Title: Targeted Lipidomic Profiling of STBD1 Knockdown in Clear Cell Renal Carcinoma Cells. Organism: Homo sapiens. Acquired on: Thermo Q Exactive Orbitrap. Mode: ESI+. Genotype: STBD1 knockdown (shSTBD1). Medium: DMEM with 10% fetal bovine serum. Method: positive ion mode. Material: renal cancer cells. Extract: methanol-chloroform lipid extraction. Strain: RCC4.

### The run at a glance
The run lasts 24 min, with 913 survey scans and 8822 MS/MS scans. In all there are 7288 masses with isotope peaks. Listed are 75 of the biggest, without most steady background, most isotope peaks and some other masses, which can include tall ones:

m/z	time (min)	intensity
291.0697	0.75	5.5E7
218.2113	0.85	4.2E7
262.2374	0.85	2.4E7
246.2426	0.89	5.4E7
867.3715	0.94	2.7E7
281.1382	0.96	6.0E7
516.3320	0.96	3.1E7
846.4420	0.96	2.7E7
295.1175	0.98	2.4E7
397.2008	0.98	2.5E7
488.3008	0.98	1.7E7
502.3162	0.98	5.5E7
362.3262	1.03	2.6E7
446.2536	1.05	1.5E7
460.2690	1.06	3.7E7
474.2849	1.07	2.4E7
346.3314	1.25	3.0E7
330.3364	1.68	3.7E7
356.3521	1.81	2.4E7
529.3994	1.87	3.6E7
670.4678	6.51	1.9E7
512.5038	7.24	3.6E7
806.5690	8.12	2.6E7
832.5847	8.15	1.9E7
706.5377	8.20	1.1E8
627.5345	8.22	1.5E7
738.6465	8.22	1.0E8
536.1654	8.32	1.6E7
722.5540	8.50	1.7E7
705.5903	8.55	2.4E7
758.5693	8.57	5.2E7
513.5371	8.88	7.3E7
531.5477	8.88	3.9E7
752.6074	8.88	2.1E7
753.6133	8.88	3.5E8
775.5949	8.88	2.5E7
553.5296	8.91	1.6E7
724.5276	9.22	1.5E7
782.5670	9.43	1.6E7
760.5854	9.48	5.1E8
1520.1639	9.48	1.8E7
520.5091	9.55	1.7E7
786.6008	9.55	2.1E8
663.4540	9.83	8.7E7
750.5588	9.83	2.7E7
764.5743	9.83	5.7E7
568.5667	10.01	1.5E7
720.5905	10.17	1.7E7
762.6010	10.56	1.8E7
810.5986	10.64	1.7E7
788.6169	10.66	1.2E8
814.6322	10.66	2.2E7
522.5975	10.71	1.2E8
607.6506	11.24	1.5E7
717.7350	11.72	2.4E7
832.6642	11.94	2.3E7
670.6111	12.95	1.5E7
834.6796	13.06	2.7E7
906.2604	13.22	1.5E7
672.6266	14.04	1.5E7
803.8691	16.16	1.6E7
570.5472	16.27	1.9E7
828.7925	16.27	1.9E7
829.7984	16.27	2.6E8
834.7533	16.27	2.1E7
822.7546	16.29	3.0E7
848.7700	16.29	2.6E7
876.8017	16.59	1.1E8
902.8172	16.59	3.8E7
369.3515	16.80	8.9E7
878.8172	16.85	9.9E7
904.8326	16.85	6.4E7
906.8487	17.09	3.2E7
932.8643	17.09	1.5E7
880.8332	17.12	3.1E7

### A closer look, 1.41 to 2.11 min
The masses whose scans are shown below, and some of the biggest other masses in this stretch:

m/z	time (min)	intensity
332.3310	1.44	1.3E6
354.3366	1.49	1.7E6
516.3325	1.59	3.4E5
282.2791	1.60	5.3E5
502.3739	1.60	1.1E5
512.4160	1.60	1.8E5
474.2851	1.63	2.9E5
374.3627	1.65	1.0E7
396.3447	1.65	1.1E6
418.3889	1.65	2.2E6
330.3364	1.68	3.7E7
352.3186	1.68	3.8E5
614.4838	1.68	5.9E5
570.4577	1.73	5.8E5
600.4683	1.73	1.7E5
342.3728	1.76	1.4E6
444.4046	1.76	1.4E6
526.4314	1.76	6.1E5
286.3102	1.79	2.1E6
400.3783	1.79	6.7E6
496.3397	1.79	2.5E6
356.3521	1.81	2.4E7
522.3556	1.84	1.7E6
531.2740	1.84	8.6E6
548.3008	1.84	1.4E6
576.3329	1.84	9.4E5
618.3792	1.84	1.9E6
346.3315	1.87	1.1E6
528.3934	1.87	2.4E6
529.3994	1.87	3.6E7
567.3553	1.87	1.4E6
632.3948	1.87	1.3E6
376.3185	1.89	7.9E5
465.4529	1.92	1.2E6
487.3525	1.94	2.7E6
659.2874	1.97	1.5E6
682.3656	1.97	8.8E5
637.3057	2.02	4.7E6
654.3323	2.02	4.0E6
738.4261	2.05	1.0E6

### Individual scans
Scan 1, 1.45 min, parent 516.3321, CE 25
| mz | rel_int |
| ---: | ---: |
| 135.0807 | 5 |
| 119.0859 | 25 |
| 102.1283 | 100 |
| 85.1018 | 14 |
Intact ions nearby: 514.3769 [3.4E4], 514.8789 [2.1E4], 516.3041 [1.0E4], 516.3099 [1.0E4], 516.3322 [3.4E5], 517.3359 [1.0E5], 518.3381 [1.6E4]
Level 4: C30H46NO6+.
Annotated peaks: m/z 135.0807 C9H11O+ | m/z 119.0859 C9H11+ | m/z 102.1283 C6H16N+ | m/z 85.1018 C6H13+

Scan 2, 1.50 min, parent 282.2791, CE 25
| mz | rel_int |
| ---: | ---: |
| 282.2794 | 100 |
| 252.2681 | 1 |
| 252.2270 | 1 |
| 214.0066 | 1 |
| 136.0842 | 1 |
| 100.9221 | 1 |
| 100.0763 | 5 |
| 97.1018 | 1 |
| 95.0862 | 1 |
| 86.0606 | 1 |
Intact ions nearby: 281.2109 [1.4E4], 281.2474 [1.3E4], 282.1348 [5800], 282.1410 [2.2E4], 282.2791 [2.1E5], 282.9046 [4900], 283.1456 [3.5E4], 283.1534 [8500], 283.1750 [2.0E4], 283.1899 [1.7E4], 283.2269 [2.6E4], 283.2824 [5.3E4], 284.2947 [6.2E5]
Ion formula C18H36NO+; adduct and structure open. May be an in-source fragment. (p = 0.99).
Annotated peaks: m/z 282.2794 precursor | m/z 100.0763 C5H10NO+ | m/z 97.1018 C7H13+ | m/z 95.0862 C7H11+ | m/z 86.0606 C4H8NO+

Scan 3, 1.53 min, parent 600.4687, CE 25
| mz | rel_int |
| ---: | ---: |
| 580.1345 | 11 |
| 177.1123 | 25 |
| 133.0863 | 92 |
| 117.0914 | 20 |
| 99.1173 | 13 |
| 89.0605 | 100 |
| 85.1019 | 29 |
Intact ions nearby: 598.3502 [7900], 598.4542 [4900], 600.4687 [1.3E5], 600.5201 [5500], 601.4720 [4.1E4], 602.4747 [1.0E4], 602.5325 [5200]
C30H66NO10+; most likely C30H62O10 as [M+NH4]+. No structure assigned. (p = 0.96). Class: Organooxygen compounds.
Possible structures for C30H62O10 [M+NH4]+ (probability): CCCCCCCCCCOCC(C)OCC(C)OCCOCCOCCOCCOCCOCCOCCO: 0.51 | Polidocanol, CCCCCCCCCCCCOCCOCCOCCOCCOCCOCCOCCOCCOCCO: 0.03 | none of these: 0.46
Annotated peaks: m/z 177.1123 C8H17O4+ | m/z 133.0863 C6H13O3+ | m/z 117.0914 C6H13O2+ | m/z 99.1173 C7H15+ | m/z 89.0605 C4H9O2+ | m/z 85.1019 C6H13+

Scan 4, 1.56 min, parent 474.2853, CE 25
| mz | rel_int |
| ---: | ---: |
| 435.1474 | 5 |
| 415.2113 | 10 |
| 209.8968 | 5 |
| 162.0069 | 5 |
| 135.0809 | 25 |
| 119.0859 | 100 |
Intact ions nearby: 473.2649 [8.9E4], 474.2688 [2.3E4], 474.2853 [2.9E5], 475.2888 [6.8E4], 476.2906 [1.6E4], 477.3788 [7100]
Ion formula C27H40NO6+; adduct and structure open. (p = 0.91).
Annotated peaks: m/z 135.0809 C9H11O+ | m/z 119.0859 C9H11+

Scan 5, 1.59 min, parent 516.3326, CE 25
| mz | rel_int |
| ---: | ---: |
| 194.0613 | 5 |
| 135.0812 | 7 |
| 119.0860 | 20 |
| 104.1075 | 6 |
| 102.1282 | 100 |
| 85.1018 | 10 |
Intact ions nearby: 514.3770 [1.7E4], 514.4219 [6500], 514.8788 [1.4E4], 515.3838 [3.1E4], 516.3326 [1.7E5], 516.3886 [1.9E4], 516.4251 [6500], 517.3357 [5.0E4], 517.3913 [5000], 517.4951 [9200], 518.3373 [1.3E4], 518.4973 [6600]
The ion is best explained as C30H46NO6+.
Annotated peaks: m/z 194.0613 C13H8NO+ | m/z 135.0812 C9H11O+ | m/z 119.0860 C9H11+ | m/z 104.1075 C5H14NO+ | m/z 102.1282 C6H16N+ | m/z 85.1018 C6H13+

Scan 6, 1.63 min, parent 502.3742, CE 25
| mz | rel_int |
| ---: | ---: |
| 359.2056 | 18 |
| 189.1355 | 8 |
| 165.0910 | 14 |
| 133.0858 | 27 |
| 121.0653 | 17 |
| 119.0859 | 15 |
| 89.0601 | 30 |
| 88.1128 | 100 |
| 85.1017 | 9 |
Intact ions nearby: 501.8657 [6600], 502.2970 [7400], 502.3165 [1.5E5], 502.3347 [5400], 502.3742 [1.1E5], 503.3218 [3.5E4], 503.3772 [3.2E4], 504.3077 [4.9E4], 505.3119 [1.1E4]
Ion formula C27H52NO7+; adduct and structure open. (p = 0.97).
Annotated peaks: m/z 165.0910 C10H13O2+ | m/z 121.0653 C8H9O+ | m/z 119.0859 C9H11+ | m/z 85.1017 C6H13+

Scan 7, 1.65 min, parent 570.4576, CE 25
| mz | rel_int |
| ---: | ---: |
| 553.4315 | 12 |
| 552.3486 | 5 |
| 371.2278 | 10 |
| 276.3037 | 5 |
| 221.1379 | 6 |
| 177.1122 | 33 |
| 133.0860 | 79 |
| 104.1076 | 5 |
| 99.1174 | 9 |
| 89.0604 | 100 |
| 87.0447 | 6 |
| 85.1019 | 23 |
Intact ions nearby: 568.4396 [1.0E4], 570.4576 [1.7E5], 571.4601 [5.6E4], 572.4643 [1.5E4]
C29H64NO9+; most likely C29H60O9 as [M+NH4]+. No structure assigned. (p = 0.93). Class: Organooxygen compounds.
Possible structures for C29H60O9 [M+NH4]+ (probability): CCCCCCCCCCCC(C)OCCOCCOCCOCCOCCOCCOCCOCCO: 0.26 | CCCCCCCCCCCCCOCCOCCOCCOCCOCCOCCOCCOCCO: 0.14 | CCCCCCCCCCC(CC)OCCOCCOCCOCCOCCOCCOCCOCCO (in silico): 0.04 | CCCCCCC(CCCCCC)OCCOCCOCCOCCOCCOCCOCCOCCO (in silico): 0.03 | none of these: 0.53
Annotated peaks: m/z 177.1122 C8H17O4+ | m/z 133.0860 C6H13O3+ | m/z 99.1174 C7H15+ | m/z 89.0604 C4H9O2+ | m/z 87.0447 C4H7O2+ | m/z 85.1019 C6H13+

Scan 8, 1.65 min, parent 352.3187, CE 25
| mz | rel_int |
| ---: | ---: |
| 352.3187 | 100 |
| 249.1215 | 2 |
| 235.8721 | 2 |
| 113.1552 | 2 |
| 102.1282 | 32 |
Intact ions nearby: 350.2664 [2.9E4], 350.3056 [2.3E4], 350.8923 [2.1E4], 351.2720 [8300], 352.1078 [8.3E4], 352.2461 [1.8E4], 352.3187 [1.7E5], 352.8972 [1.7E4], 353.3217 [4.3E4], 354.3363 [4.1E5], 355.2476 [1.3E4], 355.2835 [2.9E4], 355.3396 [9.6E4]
Ion formula C20H43NNaO2+; adduct and structure open. This ion alone may not settle the call. (p = 0.98).
Annotated peaks: m/z 352.3187 precursor | m/z 102.1282 C6H16N+

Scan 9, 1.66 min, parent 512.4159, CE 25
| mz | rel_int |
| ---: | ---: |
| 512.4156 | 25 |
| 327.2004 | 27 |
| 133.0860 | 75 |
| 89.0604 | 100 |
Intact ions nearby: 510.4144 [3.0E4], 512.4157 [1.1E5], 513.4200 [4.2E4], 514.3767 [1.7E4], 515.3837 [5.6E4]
C26H58NO8+; most likely C26H54O8 as [M+NH4]+. No structure assigned. (p = 0.96). Class: Organooxygen compounds.
Annotated peaks: m/z 512.4156 precursor | m/z 133.0860 C6H13O3+ | m/z 89.0604 C4H9O2+

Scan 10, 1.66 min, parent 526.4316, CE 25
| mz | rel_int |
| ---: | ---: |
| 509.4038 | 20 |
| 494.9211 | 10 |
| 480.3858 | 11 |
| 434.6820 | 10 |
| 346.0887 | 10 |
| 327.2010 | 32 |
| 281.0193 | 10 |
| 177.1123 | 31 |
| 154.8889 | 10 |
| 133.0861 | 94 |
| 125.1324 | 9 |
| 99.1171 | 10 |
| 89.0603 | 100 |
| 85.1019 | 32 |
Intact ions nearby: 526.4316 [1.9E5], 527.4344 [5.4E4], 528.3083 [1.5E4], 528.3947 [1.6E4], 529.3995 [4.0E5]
C27H60NO8+; most likely C27H56O8 as [M+NH4]+. No structure assigned. (p = 0.94). Class: Organooxygen compounds.
Possible structures for C27H56O8 [M+NH4]+ (probability): CCCCCCCCCCCCCOCCOCCOCCOCCOCCOCCOCCO: 0.19 | CCCCCCCCCCCC(C)OCCOCCOCCOCCOCCOCCOCCO (in silico): 0.10 | none of these: 0.71
Annotated peaks: m/z 125.1324 C9H17+ | m/z 99.1171 C7H15+ | m/z 85.1019 C6H13+

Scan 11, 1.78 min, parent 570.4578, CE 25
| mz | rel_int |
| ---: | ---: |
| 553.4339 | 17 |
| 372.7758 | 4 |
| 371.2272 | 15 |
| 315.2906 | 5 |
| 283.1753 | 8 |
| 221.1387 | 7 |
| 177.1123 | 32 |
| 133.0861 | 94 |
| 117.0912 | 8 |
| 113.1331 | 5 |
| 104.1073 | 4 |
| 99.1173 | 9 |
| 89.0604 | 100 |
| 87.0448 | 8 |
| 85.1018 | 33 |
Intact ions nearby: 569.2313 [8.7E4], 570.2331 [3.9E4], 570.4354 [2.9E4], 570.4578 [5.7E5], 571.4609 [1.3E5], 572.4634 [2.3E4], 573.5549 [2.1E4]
C29H64NO9+; most likely C29H60O9 as [M+NH4]+. No structure assigned. (p = 0.92). Class: Organooxygen compounds.
Possible structures for C29H60O9 [M+NH4]+ (probability): CCCCCCCCCCCC(C)OCCOCCOCCOCCOCCOCCOCCOCCO: 0.26 | CCCCCCCCCCCCCOCCOCCOCCOCCOCCOCCOCCOCCO: 0.14 | CCCCCCCCCCC(CC)OCCOCCOCCOCCOCCOCCOCCOCCO (in silico): 0.04 | CCCCCCC(CCCCCC)OCCOCCOCCOCCOCCOCCOCCOCCO (in silico): 0.03 | none of these: 0.53
Annotated peaks: m/z 553.4339 C29H61O9+ loss of NH3 | m/z 221.1387 C10H21O5+ | m/z 177.1123 C8H17O4+ | m/z 133.0861 C6H13O3+ | m/z 117.0912 C6H13O2+ | m/z 113.1331 C8H17+ | m/z 99.1173 C7H15+ | m/z 89.0604 C4H9O2+ | m/z 87.0448 C4H7O2+ | m/z 85.1018 C6H13+

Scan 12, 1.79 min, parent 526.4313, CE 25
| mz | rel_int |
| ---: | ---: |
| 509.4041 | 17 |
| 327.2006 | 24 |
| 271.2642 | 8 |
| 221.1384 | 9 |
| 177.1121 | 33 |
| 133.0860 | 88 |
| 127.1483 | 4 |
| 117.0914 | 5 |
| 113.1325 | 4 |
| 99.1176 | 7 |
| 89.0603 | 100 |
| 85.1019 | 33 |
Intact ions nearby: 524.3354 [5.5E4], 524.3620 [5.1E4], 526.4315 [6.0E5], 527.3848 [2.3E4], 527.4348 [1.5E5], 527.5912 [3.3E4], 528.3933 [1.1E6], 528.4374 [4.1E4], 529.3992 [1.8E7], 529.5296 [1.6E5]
C27H60NO8+; most likely C27H56O8 as [M+NH4]+. No structure assigned. (p = 0.95). Class: Organooxygen compounds.
Possible structures for C27H56O8 [M+NH4]+ (probability): CCCCCCCCCCCCCOCCOCCOCCOCCOCCOCCOCCO: 0.19 | CCCCCCCCCCCC(C)OCCOCCOCCOCCOCCOCCOCCO (in silico): 0.10 | none of these: 0.71
Annotated peaks: m/z 271.2642 C17H35O2+ | m/z 127.1483 C9H19+ | m/z 117.0914 C6H13O2+ | m/z 113.1325 C8H17+ | m/z 99.1176 C7H15+ | m/z 85.1019 C6H13+

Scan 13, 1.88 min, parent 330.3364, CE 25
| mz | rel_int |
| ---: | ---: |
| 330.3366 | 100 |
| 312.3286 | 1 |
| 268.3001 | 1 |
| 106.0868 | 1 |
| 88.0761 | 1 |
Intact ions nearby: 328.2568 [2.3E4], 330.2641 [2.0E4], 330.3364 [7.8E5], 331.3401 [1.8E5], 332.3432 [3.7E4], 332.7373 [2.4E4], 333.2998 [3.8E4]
Ion formula C20H44NO2+; adduct and structure open. (p = 0.99).
Annotated peaks: m/z 330.3366 precursor | m/z 312.3286 C20H42NO+ loss of H2O | m/z 106.0868 C4H12NO2+ | m/z 88.0761 C4H10NO+

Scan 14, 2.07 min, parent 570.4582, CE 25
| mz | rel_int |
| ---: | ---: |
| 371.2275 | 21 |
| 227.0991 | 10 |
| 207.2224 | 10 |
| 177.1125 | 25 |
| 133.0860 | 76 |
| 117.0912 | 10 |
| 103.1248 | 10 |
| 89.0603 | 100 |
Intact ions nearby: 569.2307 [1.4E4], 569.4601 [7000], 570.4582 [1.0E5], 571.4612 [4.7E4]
C29H64NO9+; most likely C29H60O9 as [M+NH4]+. No structure assigned. (p = 0.94). Class: Organooxygen compounds.
Possible structures for C29H60O9 [M+NH4]+ (probability): CCCCCCCCCCCC(C)OCCOCCOCCOCCOCCOCCOCCOCCO: 0.26 | CCCCCCCCCCCCCOCCOCCOCCOCCOCCOCCOCCOCCO: 0.14 | CCCCCCCCCCC(CC)OCCOCCOCCOCCOCCOCCOCCOCCO (in silico): 0.04 | CCCCCCC(CCCCCC)OCCOCCOCCOCCOCCOCCOCCOCCO (in silico): 0.03 | none of these: 0.53
Annotated peaks: m/z 177.1125 C8H17O4+ | m/z 133.0860 C6H13O3+ | m/z 117.0912 C6H13O2+ | m/z 89.0603 C4H9O2+

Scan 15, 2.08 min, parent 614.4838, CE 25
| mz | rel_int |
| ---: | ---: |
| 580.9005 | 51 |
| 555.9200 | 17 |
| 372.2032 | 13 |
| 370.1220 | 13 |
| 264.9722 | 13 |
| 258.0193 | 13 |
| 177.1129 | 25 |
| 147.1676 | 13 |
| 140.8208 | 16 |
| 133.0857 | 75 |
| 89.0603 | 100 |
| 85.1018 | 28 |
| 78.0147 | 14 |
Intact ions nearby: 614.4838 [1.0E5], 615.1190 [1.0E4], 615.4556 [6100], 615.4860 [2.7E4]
[M+NH4]+ of C31H64O10; a weak lead is CCCCCCCCCCCCCOCCOCCOCCOCCOCCOCCOCCOCCOCCO or something close to it. (p = 0.52). Class: Organooxygen compounds.
Possible structures for C31H64O10 [M+NH4]+ (probability): CCCCCCCCCCCCCOCCOCCOCCOCCOCCOCCOCCOCCOCCO: 0.39 | CCCCCCCOCCOCCOCCOCCOCCOCCOCCOCCOCCOCCCCCC: 0.07 | none of these: 0.54
Annotated peaks: m/z 177.1129 C8H17O4+ | m/z 133.0857 C6H13O3+ | m/z 89.0603 C4H9O2+ | m/z 85.1018 C6H13+

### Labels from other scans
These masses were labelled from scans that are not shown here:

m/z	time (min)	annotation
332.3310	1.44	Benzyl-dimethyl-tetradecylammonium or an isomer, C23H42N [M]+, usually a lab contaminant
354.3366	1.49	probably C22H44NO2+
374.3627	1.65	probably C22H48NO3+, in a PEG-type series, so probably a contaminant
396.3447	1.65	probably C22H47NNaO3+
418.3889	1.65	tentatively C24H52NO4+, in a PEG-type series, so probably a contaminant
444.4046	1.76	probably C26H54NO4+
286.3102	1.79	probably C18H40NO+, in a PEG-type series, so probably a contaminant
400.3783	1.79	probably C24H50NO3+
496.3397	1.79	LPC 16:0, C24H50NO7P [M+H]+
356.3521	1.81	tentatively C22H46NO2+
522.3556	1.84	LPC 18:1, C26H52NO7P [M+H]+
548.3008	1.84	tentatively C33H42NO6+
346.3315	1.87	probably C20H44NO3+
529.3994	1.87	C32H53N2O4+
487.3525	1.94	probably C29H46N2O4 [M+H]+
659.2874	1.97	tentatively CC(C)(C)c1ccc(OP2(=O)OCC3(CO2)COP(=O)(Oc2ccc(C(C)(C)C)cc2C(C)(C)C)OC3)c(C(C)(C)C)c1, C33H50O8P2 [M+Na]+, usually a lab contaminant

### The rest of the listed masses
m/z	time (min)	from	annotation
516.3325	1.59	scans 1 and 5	C30H46NO6+
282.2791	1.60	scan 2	C18H36NO+
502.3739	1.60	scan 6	C27H52NO7+
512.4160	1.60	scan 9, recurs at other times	probably C26H54O8 [M+NH4]+ (perhaps background, or a peak's tail)
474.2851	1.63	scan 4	C27H40NO6+
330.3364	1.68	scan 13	C20H44NO2+, in a PEG-type series, so probably a contaminant
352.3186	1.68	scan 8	probably C20H43NNaO2+
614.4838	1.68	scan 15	tentatively CCCCCCCCCCCCCOCCOCCOCCOCCOCCOCCOCCOCCOCCO or an isomer, C31H64O10 [M+NH4]+, usually a lab contaminant
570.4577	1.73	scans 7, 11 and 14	probably C29H60O9 [M+NH4]+
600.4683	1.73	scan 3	probably C30H62O10 [M+NH4]+
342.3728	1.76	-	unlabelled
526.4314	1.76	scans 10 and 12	probably C27H56O8 [M+NH4]+
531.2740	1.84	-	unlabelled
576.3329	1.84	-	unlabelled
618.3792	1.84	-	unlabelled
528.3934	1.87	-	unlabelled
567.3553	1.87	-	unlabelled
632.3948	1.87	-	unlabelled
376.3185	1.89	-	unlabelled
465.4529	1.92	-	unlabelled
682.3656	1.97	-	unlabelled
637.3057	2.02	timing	probably [M+H]+ of the molecule that gives 659.2874 (C33H50O8P2), usually a lab contaminant
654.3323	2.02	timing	probably [M+NH4]+ of the molecule that gives 659.2874 (C33H50O8P2), usually a lab contaminant
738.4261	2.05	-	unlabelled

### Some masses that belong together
- At 1.97 min, 3 masses probably come from one molecule, tentatively CC(C)(C)c1ccc(OP2(=O)OCC3(CO2)COP(=O)(Oc2ccc(C(C)(C)C)cc2C(C)(C)C)OC3)c(C(C)(C)C)c1 (C33H50O8P2), usually a lab contaminant: 659.2874 [M+Na]+, 637.3057 [M+H]+ and 654.3323 [M+NH4]+.